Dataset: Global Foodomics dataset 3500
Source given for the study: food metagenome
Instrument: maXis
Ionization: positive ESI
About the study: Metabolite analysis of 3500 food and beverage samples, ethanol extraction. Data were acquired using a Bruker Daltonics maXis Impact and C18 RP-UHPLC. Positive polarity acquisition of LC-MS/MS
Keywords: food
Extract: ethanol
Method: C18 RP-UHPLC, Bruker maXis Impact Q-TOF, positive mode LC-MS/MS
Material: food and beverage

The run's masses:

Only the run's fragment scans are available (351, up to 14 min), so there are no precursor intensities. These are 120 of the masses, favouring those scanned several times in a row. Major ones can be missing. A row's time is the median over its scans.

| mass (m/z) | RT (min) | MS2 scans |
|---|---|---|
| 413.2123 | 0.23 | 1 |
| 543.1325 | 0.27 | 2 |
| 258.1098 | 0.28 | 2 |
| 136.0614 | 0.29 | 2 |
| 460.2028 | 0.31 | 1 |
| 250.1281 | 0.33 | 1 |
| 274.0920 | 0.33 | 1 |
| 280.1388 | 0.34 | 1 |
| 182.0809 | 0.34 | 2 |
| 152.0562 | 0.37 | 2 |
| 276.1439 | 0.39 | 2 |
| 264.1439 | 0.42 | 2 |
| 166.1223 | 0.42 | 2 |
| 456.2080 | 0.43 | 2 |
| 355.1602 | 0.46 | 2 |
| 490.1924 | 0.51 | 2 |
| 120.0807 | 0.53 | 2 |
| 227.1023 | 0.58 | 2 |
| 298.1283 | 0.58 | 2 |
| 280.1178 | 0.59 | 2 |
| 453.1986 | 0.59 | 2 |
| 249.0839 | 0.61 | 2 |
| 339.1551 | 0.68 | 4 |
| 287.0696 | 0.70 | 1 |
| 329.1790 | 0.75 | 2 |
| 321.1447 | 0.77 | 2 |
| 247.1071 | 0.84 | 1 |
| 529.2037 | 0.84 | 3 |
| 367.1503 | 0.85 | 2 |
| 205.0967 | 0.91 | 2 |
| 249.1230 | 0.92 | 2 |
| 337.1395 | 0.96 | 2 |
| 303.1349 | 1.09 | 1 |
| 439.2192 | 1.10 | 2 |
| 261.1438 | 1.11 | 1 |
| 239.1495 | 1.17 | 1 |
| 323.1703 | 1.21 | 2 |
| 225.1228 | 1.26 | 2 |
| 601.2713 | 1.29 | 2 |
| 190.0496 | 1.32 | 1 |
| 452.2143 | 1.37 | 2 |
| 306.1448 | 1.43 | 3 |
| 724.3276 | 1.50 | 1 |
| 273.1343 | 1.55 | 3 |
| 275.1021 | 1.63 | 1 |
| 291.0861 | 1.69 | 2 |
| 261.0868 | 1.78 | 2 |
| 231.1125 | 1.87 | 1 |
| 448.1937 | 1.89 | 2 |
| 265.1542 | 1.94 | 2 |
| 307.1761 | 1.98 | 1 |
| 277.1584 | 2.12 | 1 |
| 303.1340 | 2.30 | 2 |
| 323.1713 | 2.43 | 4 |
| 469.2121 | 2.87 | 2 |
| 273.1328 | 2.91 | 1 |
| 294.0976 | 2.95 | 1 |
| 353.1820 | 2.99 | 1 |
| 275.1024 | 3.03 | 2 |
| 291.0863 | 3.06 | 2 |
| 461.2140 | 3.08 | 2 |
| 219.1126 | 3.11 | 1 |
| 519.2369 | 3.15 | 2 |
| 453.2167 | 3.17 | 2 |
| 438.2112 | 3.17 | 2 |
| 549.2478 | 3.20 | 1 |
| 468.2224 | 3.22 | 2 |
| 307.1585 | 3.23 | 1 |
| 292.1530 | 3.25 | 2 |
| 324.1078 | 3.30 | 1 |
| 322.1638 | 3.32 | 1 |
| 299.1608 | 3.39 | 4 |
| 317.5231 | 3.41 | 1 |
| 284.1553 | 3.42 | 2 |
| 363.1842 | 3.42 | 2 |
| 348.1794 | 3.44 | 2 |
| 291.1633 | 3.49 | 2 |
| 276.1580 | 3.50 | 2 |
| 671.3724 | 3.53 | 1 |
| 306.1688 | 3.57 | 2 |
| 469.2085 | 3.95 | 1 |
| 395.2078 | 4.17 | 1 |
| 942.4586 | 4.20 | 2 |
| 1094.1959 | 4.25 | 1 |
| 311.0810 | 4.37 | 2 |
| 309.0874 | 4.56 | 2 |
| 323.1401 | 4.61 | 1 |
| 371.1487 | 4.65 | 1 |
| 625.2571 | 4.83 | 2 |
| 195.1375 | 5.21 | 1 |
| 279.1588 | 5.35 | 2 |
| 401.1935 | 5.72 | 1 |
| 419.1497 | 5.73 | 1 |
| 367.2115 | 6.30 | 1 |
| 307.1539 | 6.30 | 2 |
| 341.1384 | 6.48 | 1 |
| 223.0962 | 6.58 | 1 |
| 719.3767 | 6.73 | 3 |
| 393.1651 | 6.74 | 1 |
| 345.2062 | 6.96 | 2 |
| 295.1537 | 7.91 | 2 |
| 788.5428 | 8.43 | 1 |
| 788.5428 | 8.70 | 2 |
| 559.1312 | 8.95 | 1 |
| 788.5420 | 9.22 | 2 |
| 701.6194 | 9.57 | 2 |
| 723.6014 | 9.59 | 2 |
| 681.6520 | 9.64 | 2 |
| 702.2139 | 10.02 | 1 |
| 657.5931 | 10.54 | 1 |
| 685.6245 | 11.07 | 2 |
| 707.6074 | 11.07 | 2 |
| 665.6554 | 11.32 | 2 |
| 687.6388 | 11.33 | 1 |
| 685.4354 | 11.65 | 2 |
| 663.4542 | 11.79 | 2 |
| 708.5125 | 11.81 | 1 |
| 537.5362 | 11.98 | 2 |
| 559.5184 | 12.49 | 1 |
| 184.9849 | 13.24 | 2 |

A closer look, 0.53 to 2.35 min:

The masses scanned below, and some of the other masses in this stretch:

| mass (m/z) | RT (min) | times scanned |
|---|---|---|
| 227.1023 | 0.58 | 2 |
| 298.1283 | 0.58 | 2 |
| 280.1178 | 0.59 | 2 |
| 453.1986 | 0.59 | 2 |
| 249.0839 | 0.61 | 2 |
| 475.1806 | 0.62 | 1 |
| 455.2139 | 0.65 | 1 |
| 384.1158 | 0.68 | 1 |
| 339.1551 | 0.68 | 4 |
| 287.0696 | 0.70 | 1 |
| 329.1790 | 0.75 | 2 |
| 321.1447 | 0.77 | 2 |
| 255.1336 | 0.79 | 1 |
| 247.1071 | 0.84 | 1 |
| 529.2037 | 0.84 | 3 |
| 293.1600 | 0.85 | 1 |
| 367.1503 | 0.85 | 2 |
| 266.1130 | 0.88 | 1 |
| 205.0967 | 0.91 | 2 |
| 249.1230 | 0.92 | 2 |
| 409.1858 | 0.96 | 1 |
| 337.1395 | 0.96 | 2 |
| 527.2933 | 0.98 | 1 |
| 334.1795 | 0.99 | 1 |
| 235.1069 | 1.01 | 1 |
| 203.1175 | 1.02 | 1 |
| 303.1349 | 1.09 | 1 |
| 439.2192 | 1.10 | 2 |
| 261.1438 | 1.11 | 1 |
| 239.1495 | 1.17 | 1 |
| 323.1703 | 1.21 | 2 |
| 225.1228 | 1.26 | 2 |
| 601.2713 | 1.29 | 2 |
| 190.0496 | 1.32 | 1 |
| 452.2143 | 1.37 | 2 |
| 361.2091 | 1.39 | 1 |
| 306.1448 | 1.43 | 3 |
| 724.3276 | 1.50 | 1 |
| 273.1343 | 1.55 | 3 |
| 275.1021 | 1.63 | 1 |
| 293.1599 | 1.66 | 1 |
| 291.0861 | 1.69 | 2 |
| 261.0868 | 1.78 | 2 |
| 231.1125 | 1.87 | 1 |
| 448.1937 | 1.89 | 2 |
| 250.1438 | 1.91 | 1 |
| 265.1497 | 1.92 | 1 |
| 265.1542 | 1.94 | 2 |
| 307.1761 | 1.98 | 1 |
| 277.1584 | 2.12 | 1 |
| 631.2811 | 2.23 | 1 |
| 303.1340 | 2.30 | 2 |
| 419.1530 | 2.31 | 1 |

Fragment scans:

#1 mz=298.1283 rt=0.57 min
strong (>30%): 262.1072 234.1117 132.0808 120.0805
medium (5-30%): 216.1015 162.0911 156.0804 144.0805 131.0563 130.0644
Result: C14H20NO6+; most likely C14H19NO6 as [M+H]+. No structure assigned. Likely class: Carboxylic acids and derivatives.
Peak formulas, by exact mass: 262.1072 C14H16NO4+ loss of 2 H2O | 234.1117 C13H16NO3+ loss of CH2O2 + H2O | 216.1015 C13H14NO2+ | 162.0911 C10H12NO+ | 156.0804 C11H10N+ | 144.0805 C10H10N+ | 132.0808 C9H10N+ | 130.0644 C9H8N+ | 120.0805 C8H10N+
Structure candidates for C14H19NO6 [M+H]+, most likely first: O=C(O)C(Cc1ccccc1)NCC1(O)OCC(O)C1O 0.28 | O=CC(NC(Cc1ccccc1)C(=O)O)C(O)C(O)CO (in silico) 0.05 | O=C(O)C(Cc1ccccc1)N=CC(O)C(O)C(O)CO (in silico) 0.03 | other 0.64

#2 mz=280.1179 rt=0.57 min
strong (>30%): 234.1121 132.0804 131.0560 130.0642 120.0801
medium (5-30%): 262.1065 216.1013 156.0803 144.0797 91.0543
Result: Elutes with scan 1, and the two masses fit one molecule, C14H19NO6, as [M+H]+ there and [M+H-H2O]+ here. That would make the ion C14H18NO5+.
Peak formulas, by exact mass: 262.1065 C14H16NO4+ loss of H2O | 234.1121 C13H16NO3+ loss of CH2O2 | 216.1013 C13H14NO2+ loss of CH2O2 + H2O | 156.0803 C11H10N+ | 144.0797 C10H10N+ | 132.0804 C9H10N+ | 130.0642 C9H8N+ | 120.0801 C8H10N+ | 91.0543 C7H7+

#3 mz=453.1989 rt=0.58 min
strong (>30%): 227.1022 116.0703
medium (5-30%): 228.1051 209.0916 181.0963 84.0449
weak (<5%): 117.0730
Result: The ion is C20H29N4O8+.
Peak formulas, by exact mass: 227.1022 C10H15N2O4+ | 209.0916 C10H13N2O3+ | 181.0963 C9H13N2O2+ | 116.0703 C5H10NO2+ | 84.0449 C4H6NO+

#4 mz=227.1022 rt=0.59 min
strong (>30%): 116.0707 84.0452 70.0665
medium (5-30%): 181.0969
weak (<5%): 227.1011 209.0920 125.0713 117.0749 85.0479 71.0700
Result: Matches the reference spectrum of PyroGlu-Pro. Formula C10H14N2O4, ion [M+H]+, structure O=C1CCC(C(=O)N2CCCC2C(=O)O)N1. (Organic acids and derivatives > Carboxylic acids and derivatives).
Peak formulas, by exact mass: 227.1011 precursor | 209.0920 C10H13N2O3+ loss of H2O | 181.0969 C9H13N2O2+ loss of CH2O2 | 125.0713 C6H9N2O+ | 116.0707 C5H10NO2+ | 84.0452 C4H6NO+

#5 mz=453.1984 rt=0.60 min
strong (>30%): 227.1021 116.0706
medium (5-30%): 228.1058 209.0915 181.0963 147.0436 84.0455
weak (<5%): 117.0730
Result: Comes out with scan 4, and the two masses fit one molecule, C10H14N2O4, as [M+H]+ there and [2M+H]+ here. So this ion is probably C20H29N4O8+.
Peak formulas, by exact mass: 227.1021 C10H15N2O4+ | 209.0915 C10H13N2O3+ | 181.0963 C9H13N2O2+ | 147.0436 C9H7O2+ | 116.0706 C5H10NO2+

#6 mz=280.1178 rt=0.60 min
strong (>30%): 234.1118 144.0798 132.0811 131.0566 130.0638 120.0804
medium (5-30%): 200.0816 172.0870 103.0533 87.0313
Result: Appears at about the same time as scan 1, and the two masses fit one molecule, C14H19NO6, as [M+H]+ there and [M+H-H2O]+ here. The ion is then C14H18NO5+.
Peak formulas, by exact mass: 234.1118 C13H16NO3+ loss of CH2O2 | 200.0816 C13H12O2+• | 172.0870 C12H12O+• | 144.0798 C10H10N+ | 132.0811 C9H10N+ | 120.0804 C8H10N+ | 103.0533 C8H7+

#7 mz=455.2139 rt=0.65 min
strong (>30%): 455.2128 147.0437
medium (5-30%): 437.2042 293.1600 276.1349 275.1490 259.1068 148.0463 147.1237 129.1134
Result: C20H31N4O8+; most likely C20H30N4O8 as [M+H]+. No structure assigned.
Peak formulas, by exact mass: 455.2128 precursor | 437.2042 C20H29N4O7+ loss of H2O | 293.1600 C14H21N4O3+ | 259.1068 C14H15N2O3+ | 147.1237 C5H15N4O+ | 147.0437 C9H7O2+ | 129.1134 C5H13N4+

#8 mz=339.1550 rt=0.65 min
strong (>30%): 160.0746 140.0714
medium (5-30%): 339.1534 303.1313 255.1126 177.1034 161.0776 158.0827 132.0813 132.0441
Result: C16H23N2O6+; most likely C16H22N2O6 as [M+H]+. No structure assigned. Likely class: Indoles and derivatives.
Peak formulas, by exact mass: 339.1534 precursor | 255.1126 C15H15N2O2+ | 160.0746 C10H10NO+ | 140.0714 C7H10NO2+ | 132.0813 C9H10N+ | 132.0441 C8H6NO+
Structure candidates for C16H22N2O6 [M+H]+, most likely first: Desoxyfructo-serotonin, O=C(CNCCc1c[nH]c2ccc(O)cc12)C(O)C(O)C(O)CO 0.12 | O=C(NCCc1c[nH]c2ccc(O)cc12)C(O)CC(O)C(O)CO (in silico) 0.05 | Oc1ccc2[nH]cc(CCNCC3(O)OCC(O)C(O)C3O)c2c1 0.03 | other 0.80

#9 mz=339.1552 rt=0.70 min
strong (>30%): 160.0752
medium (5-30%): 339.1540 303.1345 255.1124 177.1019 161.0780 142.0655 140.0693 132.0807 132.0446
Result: C16H23N2O6+; most likely C16H22N2O6 as [M+H]+. No structure assigned. Likely class: Indoles and derivatives.
Peak formulas, by exact mass: 339.1540 precursor | 303.1345 C16H19N2O4+ loss of 2 H2O | 255.1124 C15H15N2O2+ | 177.1019 C10H13N2O+ | 160.0752 C10H10NO+ | 142.0655 C10H8N+ | 132.0807 C9H10N+ | 132.0446 C8H6NO+
Structure candidates for C16H22N2O6 [M+H]+, most likely first: Desoxyfructo-serotonin, O=C(CNCCc1c[nH]c2ccc(O)cc12)C(O)C(O)C(O)CO 0.12 | O=C(NCCc1c[nH]c2ccc(O)cc12)C(O)CC(O)C(O)CO (in silico) 0.05 | Oc1ccc2[nH]cc(CCNCC3(O)OCC(O)C(O)C3O)c2c1 0.03 | other 0.80

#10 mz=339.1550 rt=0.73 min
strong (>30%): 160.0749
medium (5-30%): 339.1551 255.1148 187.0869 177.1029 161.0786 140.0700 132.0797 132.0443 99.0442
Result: C16H23N2O6+; most likely C16H22N2O6 as [M+H]+. No structure assigned. Likely class: Indoles and derivatives.
Peak formulas, by exact mass: 339.1551 precursor | 187.0869 C11H11N2O+ | 177.1029 C10H13N2O+ | 160.0749 C10H10NO+ | 140.0700 C7H10NO2+ | 132.0797 C9H10N+ | 132.0443 C8H6NO+ | 99.0442 C5H7O2+
Structure candidates for C16H22N2O6 [M+H]+, most likely first: Desoxyfructo-serotonin, O=C(CNCCc1c[nH]c2ccc(O)cc12)C(O)C(O)C(O)CO 0.12 | O=C(NCCc1c[nH]c2ccc(O)cc12)C(O)CC(O)C(O)CO (in silico) 0.05 | Oc1ccc2[nH]cc(CCNCC3(O)OCC(O)C(O)C3O)c2c1 0.03 | other 0.80

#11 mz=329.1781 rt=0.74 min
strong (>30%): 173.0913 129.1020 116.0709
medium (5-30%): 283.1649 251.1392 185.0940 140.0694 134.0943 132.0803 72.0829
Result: Small ions: 173.0913 C7H13N2O3+, 132.0803 C9H10N+, 116.0709 C5H10NO2+. Formula: undetermined. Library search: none.

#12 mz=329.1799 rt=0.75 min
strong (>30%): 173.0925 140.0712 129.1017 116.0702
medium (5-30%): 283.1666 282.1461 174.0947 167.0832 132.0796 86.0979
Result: C14H25N4O5+; most likely C14H24N4O5 as [M+H]+. No structure assigned. Likely class: Polypeptides.
Peak formulas, by exact mass: 282.1461 C13H20N3O4+ loss of CH5NO | 173.0925 C7H13N2O3+ | 140.0712 C7H10NO2+ | 132.0796 C9H10N+ | 129.1017 C6H13N2O+ | 116.0702 C5H10NO2+
Structure candidates for C14H24N4O5 [M+H]+, most likely first: CC(C)C(NC(=O)CN)C(=O)NCC(=O)N1CCCC1C(=O)O (in silico) 0.10 | CC(C)C(N)C(=O)NCC(=O)NCC(=O)N1CCCC1C(=O)O (in silico) 0.04 | other 0.86

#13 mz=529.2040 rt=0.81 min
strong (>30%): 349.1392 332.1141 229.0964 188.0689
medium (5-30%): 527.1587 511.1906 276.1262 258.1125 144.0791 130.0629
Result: C23H33N2O12+; most likely C23H32N2O12 as [M+H]+. No structure assigned.
Peak formulas, by exact mass: 511.1906 C23H31N2O11+ loss of H2O | 349.1392 C17H21N2O6+ | 332.1141 C17H18NO6+ | 276.1262 C18H16N2O+• | 258.1125 C15H16NO3+ | 229.0964 C13H13N2O2+

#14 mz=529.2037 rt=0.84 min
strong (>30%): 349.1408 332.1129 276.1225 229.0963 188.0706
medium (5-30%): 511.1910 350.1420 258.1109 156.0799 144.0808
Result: C23H33N2O12+; most likely C23H32N2O12 as [M+H]+. No structure assigned.
Peak formulas, by exact mass: 511.1910 C23H31N2O11+ loss of H2O | 332.1129 C17H18NO6+ | 276.1225 C15H18NO4+ | 258.1109 C15H16NO3+ | 229.0963 C13H13N2O2+ | 188.0706 C11H10NO2+ | 156.0799 C11H10N+ | 144.0808 C10H10N+

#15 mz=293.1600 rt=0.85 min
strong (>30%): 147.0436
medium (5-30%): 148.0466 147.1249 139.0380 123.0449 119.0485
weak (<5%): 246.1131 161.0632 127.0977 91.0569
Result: C14H21N4O3+; most likely C14H20N4O3 as [M+H]+. No structure assigned. Likely class: Cinnamic acids and derivatives.
Peak formulas, by exact mass: 147.0436 C9H7O2+ | 139.0380 C7H7O3+ | 127.0977 C5H11N4+ | 123.0449 C7H7O2+ | 119.0485 C8H7O+
Structure candidates for C14H20N4O3 [M+H]+, most likely first: N=C(N)NCC(O)CCNC(=O)C=Cc1ccc(O)cc1 0.27 | NC(N)=NCCC(O)CNC(=O)C=Cc1ccc(O)cc1 0.04 | other 0.69

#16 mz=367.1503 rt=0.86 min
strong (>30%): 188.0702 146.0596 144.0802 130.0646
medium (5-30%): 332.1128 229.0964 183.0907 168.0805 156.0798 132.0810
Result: Neutral formula C17H22N2O7 ([M+H]+); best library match 1-beta-D-Glucopyranosyl-L-tryptophan, SMILES C(c1cn(C2OC(CO)C(O)C(O)C2O)c2ccccc12)C(N)C(=O)O. Compound class: Nucleosides, nucleotides, and analogues > Nucleoside and nucleotide analogues.
Peak formulas, by exact mass: 332.1128 C17H18NO6+ loss of H2O + NH3 | 229.0964 C13H13N2O2+ | 188.0702 C11H10NO2+ | 183.0907 C12H11N2+ | 168.0805 C12H10N+ | 156.0798 C11H10N+ | 146.0596 C9H8NO+ | 144.0802 C10H10N+ | 132.0810 C9H10N+ | 130.0646 C9H8N+ indolylmethyl (quinolinium)

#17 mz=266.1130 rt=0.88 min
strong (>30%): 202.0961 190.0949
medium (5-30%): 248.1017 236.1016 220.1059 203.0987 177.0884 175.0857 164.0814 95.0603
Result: C12H16N3O4+; most likely C12H15N3O4 as [M+H]+. No structure assigned.
Peak formulas, by exact mass: 248.1017 C12H14N3O3+ loss of H2O | 236.1016 C11H14N3O3+ loss of CH2O | 202.0961 C11H12N3O+ loss of CH2O2 + H2O | 177.0884 C9H11N3O+• | 175.0857 C10H11N2O+ loss of C2H5NO3 | 164.0814 C8H10N3O+ | 95.0603 C5H7N2+

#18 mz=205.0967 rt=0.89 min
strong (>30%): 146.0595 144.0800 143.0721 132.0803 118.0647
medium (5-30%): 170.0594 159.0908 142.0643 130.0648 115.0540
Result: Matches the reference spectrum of Tryptophan. Formula C11H12N2O2, ion [M+H]+, structure NC(Cc1c[nH]c2ccccc12)C(=O)O. (Indoles and derivatives).
Peak formulas, by exact mass: 170.0594 C11H8NO+ loss of H2O + NH3 | 159.0908 C10H11N2+ tryptophan immonium | 146.0595 C9H8NO+ loss of C2H5NO | 144.0800 C10H10N+ loss of CH3NO2 | 143.0721 C10H9N+• | 142.0643 C10H8N+ loss of CH5NO2 | 132.0803 C9H10N+ loss of C2H3NO2 | 130.0648 C9H8N+ indolylmethyl (quinolinium) | 118.0647 C8H8N+ loss of C3H5NO2 | 115.0540 C9H7+ loss of C2H6N2O2

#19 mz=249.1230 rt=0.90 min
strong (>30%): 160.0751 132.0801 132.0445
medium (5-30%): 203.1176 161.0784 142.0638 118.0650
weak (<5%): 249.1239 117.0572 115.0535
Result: C13H17N2O3+; most likely C13H16N2O3 as [M+H]+. No structure assigned. Likely class: Indoles and derivatives.
Peak formulas, by exact mass: 249.1239 precursor | 203.1176 C12H15N2O+ loss of CH2O2 | 160.0751 C10H10NO+ loss of C3H7NO2 | 132.0801 C9H10N+ | 132.0445 C8H6NO+ | 118.0650 C8H8N+ | 115.0535 C9H7+
Structure candidates for C13H16N2O3 [M+H]+, most likely first: CC(NCCc1c[nH]c2ccc(O)cc12)C(=O)O 0.13 | CC(O)C(=O)NCCc1c[nH]c2ccc(O)cc12 (in silico) 0.07 | other 0.80

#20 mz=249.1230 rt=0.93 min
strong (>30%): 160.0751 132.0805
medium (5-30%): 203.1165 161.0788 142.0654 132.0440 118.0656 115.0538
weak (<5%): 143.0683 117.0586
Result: C13H17N2O3+; most likely C13H16N2O3 as [M+H]+. No structure assigned. Likely class: Indoles and derivatives.
Peak formulas, by exact mass: 203.1165 C12H15N2O+ loss of CH2O2 | 160.0751 C10H10NO+ loss of C3H7NO2 | 142.0654 C10H8N+ | 132.0805 C9H10N+ | 132.0440 C8H6NO+ | 118.0656 C8H8N+ | 115.0538 C9H7+
Structure candidates for C13H16N2O3 [M+H]+, most likely first: CC(NCCc1c[nH]c2ccc(O)cc12)C(=O)O 0.13 | CC(O)C(=O)NCCc1c[nH]c2ccc(O)cc12 (in silico) 0.07 | other 0.80

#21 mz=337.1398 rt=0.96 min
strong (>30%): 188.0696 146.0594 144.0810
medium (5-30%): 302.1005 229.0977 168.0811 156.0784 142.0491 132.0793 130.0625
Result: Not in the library, but it fragments like 1-beta-D-Glucopyranosyl-L-tryptophan (NC(Cc1cn(C2OC(CO)C(O)C(O)C2O)c2ccccc12)C(=O)O) offset by -30.0106 = -CH2O. Ion C16H21N2O6+, neutral C16H20N2O6. Treat the relationship as a lead only.
Peak formulas, by exact mass: 302.1005 C16H16NO5+ loss of H2O + NH3 | 229.0977 C13H13N2O2+ | 188.0696 C11H10NO2+ | 168.0811 C12H10N+ | 146.0594 C9H8NO+ | 144.0810 C10H10N+ | 142.0491 C6H8NO3+

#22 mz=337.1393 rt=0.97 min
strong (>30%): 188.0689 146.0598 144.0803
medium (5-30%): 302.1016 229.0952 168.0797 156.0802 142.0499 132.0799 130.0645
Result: C16H21N2O6+; most likely C16H20N2O6 as [M+H]+. No structure assigned.
Peak formulas, by exact mass: 302.1016 C16H16NO5+ loss of H2O + NH3 | 229.0952 C13H13N2O2+ | 168.0797 C12H10N+ | 156.0802 C11H10N+ | 146.0598 C9H8NO+ | 144.0803 C10H10N+ | 142.0499 C6H8NO3+ | 132.0799 C9H10N+ | 130.0645 C9H8N+
Structure candidates for C16H20N2O6 [M+H]+, most likely first: NC(Cc1cn(C2OCC(O)C(O)C2O)c2ccccc12)C(=O)O 0.11 | NC(Cc1cn(C2OC(CO)C(O)C2O)c2ccccc12)C(=O)O (in silico) 0.09 | O=C(O)C1Cc2c([nH]c3ccccc23)C(C(O)C(O)C(O)CO)N1 0.08 | NC(Cc1c(C2OCC(O)C(O)C2O)[nH]c2ccccc12)C(=O)O 0.07 | other 0.65

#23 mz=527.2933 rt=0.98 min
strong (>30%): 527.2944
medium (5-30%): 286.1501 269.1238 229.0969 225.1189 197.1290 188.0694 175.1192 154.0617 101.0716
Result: Small ions: 101.0716 C4H9N2O+. Formula: undetermined. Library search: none.

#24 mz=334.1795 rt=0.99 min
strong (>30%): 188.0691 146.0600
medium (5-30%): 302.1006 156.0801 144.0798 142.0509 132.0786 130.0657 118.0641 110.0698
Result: Small ions: 156.0801 C11H10N+, 144.0798 C10H10N+, 130.0657 C9H8N+. Formula: undetermined. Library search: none.

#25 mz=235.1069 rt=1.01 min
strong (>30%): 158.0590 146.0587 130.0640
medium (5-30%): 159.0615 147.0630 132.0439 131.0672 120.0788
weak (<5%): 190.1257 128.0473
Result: Tentatively Bacilsubteramide A, CC(=O)NCCC1(O)C(=O)Nc2ccccc21 (C12H14N2O3, [M+H]+).
Peak formulas, by exact mass: 158.0590 C10H8NO+ loss of C2H7NO2 | 132.0439 C8H6NO+ | 130.0640 C9H8N+
Structure candidates for C12H14N2O3 [M+H]+, most likely first: Bacilsubteramide A, CC(=O)NCCC1(O)C(=O)Nc2ccccc21 0.64 | other 0.36

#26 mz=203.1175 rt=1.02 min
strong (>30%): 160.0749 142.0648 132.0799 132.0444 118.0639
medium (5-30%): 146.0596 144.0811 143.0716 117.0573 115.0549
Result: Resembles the [M+H]+ spectrum of N-Acetylserotonin (CC(=O)NCCc1c[nH]c2ccc(O)cc12, m/z 219.1128); the precursor differs by -O. That gives C12H14N2O ([M+H]+). The scaffold is a hypothesis.
Peak formulas, by exact mass: 160.0749 C10H10NO+ loss of C2H5N | 146.0596 C9H8NO+ loss of C3H7N | 144.0811 C10H10N+ loss of C2H5NO | 142.0648 C10H8N+ loss of C2H7NO | 132.0799 C9H10N+ loss of C3H5NO | 132.0444 C8H6NO+ loss of C4H9N | 118.0639 C8H8N+ loss of C4H7NO | 117.0573 C8H7N+• | 115.0549 C9H7+ loss of C3H8N2O

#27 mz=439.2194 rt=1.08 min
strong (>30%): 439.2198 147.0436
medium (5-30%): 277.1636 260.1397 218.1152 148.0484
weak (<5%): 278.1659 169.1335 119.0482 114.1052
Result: C20H31N4O7+; most likely C20H30N4O7 as [M+H]+. No structure assigned. Likely class: Cinnamic acids and derivatives.
Peak formulas, by exact mass: 439.2198 precursor | 260.1397 C14H18N3O2+ | 147.0436 C9H7O2+
Structure candidates for C20H30N4O7 [M+H]+, most likely first: N=C(NCCCCNC(=O)C=Cc1ccc(O)cc1)NC1OC(CO)C(O)C(O)C1O (in silico) 0.15 | other 0.85

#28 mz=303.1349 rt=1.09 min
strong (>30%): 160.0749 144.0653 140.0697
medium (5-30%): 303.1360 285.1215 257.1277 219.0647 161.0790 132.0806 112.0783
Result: Formula candidates: C16H19N2O4+ 0.75. Top candidate: [M+H]+ of C16H18N2O4. Assuming C16H19N2O4+: assigned ions: 285.1215 C16H17N2O3+, 257.1277 C15H17N2O2+, 219.0647 C12H11O4+, 160.0749 C10H10NO+, 144.0653 C6H10NO3+, 140.0697 C7H10NO2+, 132.0806 C9H10N+. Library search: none.

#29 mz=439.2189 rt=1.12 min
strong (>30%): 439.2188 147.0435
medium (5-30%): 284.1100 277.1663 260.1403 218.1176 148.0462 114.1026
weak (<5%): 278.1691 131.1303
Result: C20H31N4O7+; most likely C20H30N4O7 as [M+H]+. No structure assigned.
Peak formulas, by exact mass: 439.2188 precursor | 284.1100 C11H16N4O5+• | 277.1663 C14H21N4O2+ | 218.1176 C13H16NO2+ | 147.0435 C9H7O2+ | 114.1026 C5H12N3+
Structure candidates for C20H30N4O7 [M+H]+, most likely first: N=C(N)NCCCCNC(=O)C=Cc1ccc(OC2OC(CO)C(O)C(O)C2O)cc1 (in silico) 0.20 | other 0.80

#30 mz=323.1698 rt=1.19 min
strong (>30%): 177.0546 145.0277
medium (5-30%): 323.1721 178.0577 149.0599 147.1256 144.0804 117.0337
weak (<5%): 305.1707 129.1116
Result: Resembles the [M+H]+ spectrum of Feruloyl agmatine (COc1cc(C=CC(=O)NCCCCN=C(N)N)ccc1O, m/z 307.1765); the precursor differs by +O. That gives C15H22N4O4 ([M+H]+). The link is tentative.
Peak formulas, by exact mass: 323.1721 precursor | 177.0546 C10H9O3+ | 149.0599 C9H9O2+ | 145.0277 C9H5O2+ | 117.0337 C8H5O+

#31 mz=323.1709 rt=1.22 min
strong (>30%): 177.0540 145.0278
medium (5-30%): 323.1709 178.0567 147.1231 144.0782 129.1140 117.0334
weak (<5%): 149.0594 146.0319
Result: C15H23N4O4+; most likely C15H22N4O4 as [M+H]+. No structure assigned. Likely class: Cinnamic acids and derivatives.
Peak formulas, by exact mass: 323.1709 precursor | 177.0540 C10H9O3+ | 149.0594 C9H9O2+ | 147.1231 C5H15N4O+ | 145.0278 C9H5O2+ | 129.1140 C5H13N4+ | 117.0334 C8H5O+
Structure candidates for C15H22N4O4 [M+H]+, most likely first: COc1cc(C=CC(=O)NCCC(O)CNC(=N)N)ccc1O (in silico) 0.11 | COc1cc(C=CC(=O)NCC(O)CCNC(=N)N)ccc1O (in silico) 0.03 | other 0.86

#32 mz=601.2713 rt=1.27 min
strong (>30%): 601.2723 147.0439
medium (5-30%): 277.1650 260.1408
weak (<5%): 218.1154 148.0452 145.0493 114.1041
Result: The ion is C26H41N4O12+.
Peak formulas, by exact mass: 601.2723 precursor | 277.1650 C14H21N4O2+ | 260.1408 C16H20O3+• | 147.0439 C9H7O2+ | 145.0493 C6H9O4+

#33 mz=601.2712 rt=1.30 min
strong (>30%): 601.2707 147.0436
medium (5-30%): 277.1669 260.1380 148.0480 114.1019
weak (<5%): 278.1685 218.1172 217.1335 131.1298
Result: The ion is C26H41N4O12+.
Peak formulas, by exact mass: 601.2707 precursor | 260.1380 C14H18N3O2+ | 218.1172 C13H16NO2+ | 217.1335 C13H17N2O+ | 147.0436 C9H7O2+ | 114.1019 C5H12N3+

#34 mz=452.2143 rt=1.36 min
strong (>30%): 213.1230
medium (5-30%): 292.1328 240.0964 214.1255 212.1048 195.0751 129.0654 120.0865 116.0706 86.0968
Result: C20H30N5O7+; most likely C20H29N5O7 as [M+H]+. No structure assigned. Likely class: Polypeptides.
Peak formulas, by exact mass: 240.0964 C10H14N3O4+ | 213.1230 C10H17N2O3+ | 195.0751 C9H11N2O3+ | 129.0654 C5H9N2O2+ | 116.0706 C5H10NO2+ | 86.0968 C5H12N+
Structure candidates for C20H29N5O7 [M+H]+, most likely first: NC(=O)CCC(NC(=O)C1CCC(=O)N1)C(=O)N1CCCC1C(=O)N1CCCC1C(=O)O (in silico) 0.21 | other 0.79

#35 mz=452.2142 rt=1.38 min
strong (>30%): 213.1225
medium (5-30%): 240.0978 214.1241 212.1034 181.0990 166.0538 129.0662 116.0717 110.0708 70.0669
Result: The ion is C20H30N5O7+. Likely class: Polypeptides.
Peak formulas, by exact mass: 240.0978 C10H14N3O4+ | 213.1225 C10H17N2O3+ | 212.1034 C9H14N3O3+ | 129.0662 C5H9N2O2+ | 110.0708 C5H8N3+

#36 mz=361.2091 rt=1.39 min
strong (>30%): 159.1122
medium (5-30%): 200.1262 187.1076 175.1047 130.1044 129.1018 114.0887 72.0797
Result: C15H29N4O6+; most likely C15H28N4O6 as [M+H]+. No structure assigned. Likely class: Polypeptides.
Peak formulas, by exact mass: 187.1076 C8H15N2O3+ | 159.1122 C7H15N2O2+ | 129.1018 C6H13N2O+ | 72.0797 C4H10N+
Structure candidates for C15H28N4O6 [M+H]+, most likely first: CC(C)C(NC(=O)CNC(=O)C(NC(=O)C(N)CO)C(C)C)C(=O)O (in silico) 0.12 | CC(C)C(NC(=O)C(N)CO)C(=O)NC(C(=O)NCC(=O)O)C(C)C (in silico) 0.03 | other 0.85

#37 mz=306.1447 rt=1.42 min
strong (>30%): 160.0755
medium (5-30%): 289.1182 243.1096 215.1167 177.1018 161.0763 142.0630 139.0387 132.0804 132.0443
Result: The ion is C15H20N3O4+. Likely class: Carboxylic acids and derivatives.
Peak formulas, by exact mass: 289.1182 C15H17N2O4+ loss of NH3 | 215.1167 C13H15N2O+ loss of C2H5NO3 | 177.1018 C10H13N2O+ | 160.0755 C10H10NO+ | 139.0387 C7H7O3+ | 132.0804 C9H10N+ | 132.0443 C8H6NO+

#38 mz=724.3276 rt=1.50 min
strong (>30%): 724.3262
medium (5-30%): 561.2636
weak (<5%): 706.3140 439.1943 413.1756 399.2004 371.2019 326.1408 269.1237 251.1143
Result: Ion C40H48F2NO9+; neutral C40H47F2NO9, RDBE 17; structure open.
Peak formulas, by exact mass: 724.3262 precursor | 706.3140 C40H46F2NO8+ loss of H2O | 269.1237 C10H21O8+

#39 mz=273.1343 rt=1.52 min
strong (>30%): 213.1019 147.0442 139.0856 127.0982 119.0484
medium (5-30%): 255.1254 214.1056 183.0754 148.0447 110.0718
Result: C14H17N4O2+; most likely C14H16N4O2 as [M+H]+. No structure assigned. Likely class: Cinnamic acids and derivatives.
Peak formulas, by exact mass: 213.1019 C13H13N2O+ loss of CH4N2O | 147.0442 C9H7O2+ | 139.0856 C7H11N2O+ | 127.0982 C5H11N4+ | 119.0484 C8H7O+ | 110.0718 C5H8N3+

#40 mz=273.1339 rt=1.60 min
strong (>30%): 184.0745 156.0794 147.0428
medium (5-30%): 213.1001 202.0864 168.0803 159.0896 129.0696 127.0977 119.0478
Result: Formula: undetermined. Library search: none.

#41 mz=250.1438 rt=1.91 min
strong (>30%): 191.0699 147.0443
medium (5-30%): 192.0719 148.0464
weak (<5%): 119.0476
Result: Likely 4-Coumaroylcholine, C[N+](C)(C)CCOC(=O)C=Cc1ccc(O)cc1 or a close isomer (C14H20NO3, [M]+). Likely class: Cinnamic acids and derivatives.
Peak formulas, by exact mass: 191.0699 C11H11O3+ loss of C3H9N | 147.0443 C9H7O2+
Structure candidates for C14H20NO3 [M]+, most likely first: 4-Coumaroylcholine, C[N+](C)(C)CCOC(=O)C=Cc1ccc(O)cc1 0.31 | other 0.69

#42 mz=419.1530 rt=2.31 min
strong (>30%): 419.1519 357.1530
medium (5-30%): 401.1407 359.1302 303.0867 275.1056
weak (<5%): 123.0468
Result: C16H28NaO11+; most likely C16H28O11 as [M+Na]+. No structure assigned.
Peak formulas, by exact mass: 419.1519 precursor | 401.1407 C16H26NaO10+ loss of H2O | 359.1302 C14H24NaO9+ loss of C2H4O2 | 357.1530 C15H26NaO8+ loss of CH2O3
Structure candidates for C16H28O11 [M+Na]+, most likely first: CC(O)C(C)OC1OC(COC(=O)CC(C)(O)CC(=O)O)C(O)C(O)C1O (in silico) 0.10 | other 0.90

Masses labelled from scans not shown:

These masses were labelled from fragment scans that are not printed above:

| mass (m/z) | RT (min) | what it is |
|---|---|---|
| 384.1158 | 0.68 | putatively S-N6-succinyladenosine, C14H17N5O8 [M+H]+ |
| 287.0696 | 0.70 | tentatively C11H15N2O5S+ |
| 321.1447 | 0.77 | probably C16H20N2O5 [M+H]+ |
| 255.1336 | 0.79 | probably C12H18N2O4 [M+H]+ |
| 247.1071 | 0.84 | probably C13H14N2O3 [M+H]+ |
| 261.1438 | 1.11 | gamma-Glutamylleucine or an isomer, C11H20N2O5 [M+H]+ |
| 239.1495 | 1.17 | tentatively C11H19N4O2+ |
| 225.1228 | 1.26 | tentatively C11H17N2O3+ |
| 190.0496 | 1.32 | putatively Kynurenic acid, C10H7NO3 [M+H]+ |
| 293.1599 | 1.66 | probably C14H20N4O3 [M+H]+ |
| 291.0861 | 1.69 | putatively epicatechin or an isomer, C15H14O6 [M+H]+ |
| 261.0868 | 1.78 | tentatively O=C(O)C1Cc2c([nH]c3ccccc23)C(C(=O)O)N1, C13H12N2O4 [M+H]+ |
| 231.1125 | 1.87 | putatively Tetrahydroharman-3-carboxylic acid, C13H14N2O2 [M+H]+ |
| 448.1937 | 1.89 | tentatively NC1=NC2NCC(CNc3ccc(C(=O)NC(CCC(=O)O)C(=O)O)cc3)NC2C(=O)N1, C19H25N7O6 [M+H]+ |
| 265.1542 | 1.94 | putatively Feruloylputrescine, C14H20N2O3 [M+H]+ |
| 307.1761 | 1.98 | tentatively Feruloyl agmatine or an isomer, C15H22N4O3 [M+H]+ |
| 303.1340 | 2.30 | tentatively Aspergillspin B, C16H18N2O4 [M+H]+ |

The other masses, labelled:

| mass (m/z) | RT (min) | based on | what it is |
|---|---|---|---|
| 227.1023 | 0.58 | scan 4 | putatively PyroGlu-Pro, C10H14N2O4 [M+H]+ |
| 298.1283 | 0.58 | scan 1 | probably C14H19NO6 [M+H]+ |
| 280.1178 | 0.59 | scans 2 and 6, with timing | probably [M+H-H2O]+ of the molecule that gives 298.1283 (C14H19NO6) |
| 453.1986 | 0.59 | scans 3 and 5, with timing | probably [2M+H]+ of the molecule that gives 227.1023 (putatively PyroGlu-Pro) |
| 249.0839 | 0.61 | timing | probably [M+Na]+ of the molecule that gives 227.1023 (putatively PyroGlu-Pro) |
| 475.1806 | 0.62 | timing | probably [2M+Na]+ of the molecule that gives 227.1023 (putatively PyroGlu-Pro) |
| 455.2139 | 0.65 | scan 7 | probably C20H30N4O8 [M+H]+ |
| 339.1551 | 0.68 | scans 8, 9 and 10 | probably C16H22N2O6 [M+H]+ |
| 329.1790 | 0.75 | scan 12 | probably C14H24N4O5 [M+H]+ |
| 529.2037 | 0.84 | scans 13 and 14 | probably C23H32N2O12 [M+H]+ |
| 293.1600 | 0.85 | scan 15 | probably C14H20N4O3 [M+H]+ |
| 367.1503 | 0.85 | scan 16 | putatively 1-beta-D-Glucopyranosyl-L-tryptophan, C17H22N2O7 [M+H]+ |
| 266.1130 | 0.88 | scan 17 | probably C12H15N3O4 [M+H]+ |
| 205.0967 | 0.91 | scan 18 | putatively Tryptophan, C11H12N2O2 [M+H]+ |
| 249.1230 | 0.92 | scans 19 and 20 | probably C13H16N2O3 [M+H]+ |
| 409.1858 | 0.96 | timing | probably [2M+H]+ of the molecule that gives 205.0967 (putatively Tryptophan) |
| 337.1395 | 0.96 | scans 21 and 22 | probably C16H20N2O6 [M+H]+ |
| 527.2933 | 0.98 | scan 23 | unknown |
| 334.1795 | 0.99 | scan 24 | unknown |
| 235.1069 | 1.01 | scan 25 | tentatively Bacilsubteramide A, C12H14N2O3 [M+H]+ |
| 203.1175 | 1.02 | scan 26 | probably C12H14N2O [M+H]+ |
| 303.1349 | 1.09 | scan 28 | unknown |
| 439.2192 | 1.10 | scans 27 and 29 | probably C20H30N4O7 [M+H]+ |
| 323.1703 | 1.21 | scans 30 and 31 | probably C15H22N4O4 [M+H]+ |
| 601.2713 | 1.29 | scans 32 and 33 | C26H41N4O12+ |
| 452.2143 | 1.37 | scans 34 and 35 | probably C20H29N5O7 [M+H]+ |
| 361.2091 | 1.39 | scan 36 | probably C15H28N4O6 [M+H]+ |
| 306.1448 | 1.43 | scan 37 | C15H20N3O4+ |
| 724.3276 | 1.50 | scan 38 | C40H48F2NO9+ |
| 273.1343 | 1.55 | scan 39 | probably C14H16N4O2 [M+H]+ |
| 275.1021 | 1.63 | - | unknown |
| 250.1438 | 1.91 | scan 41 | likely 4-Coumaroylcholine or an isomer, C14H20NO3 [M]+ |
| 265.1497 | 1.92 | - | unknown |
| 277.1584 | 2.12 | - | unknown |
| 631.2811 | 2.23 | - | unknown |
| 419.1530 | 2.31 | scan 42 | probably C16H28O11 [M+Na]+ |

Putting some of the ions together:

- At 0.58 min, 4 masses probably come from one molecule, putatively PyroGlu-Pro (C10H14N2O4): 227.1023 [M+H]+, 249.0839 [M+Na]+, 453.1986 [2M+H]+ and 475.1806 [2M+Na]+.
- At 0.58 min, 2 masses probably come from one molecule, C14H19NO6: 298.1283 [M+H]+ and 280.1178 [M+H-H2O]+.
- At 0.91 min, 2 masses probably come from one molecule, putatively Tryptophan (C11H12N2O2): 205.0967 [M+H]+ and 409.1858 [2M+H]+.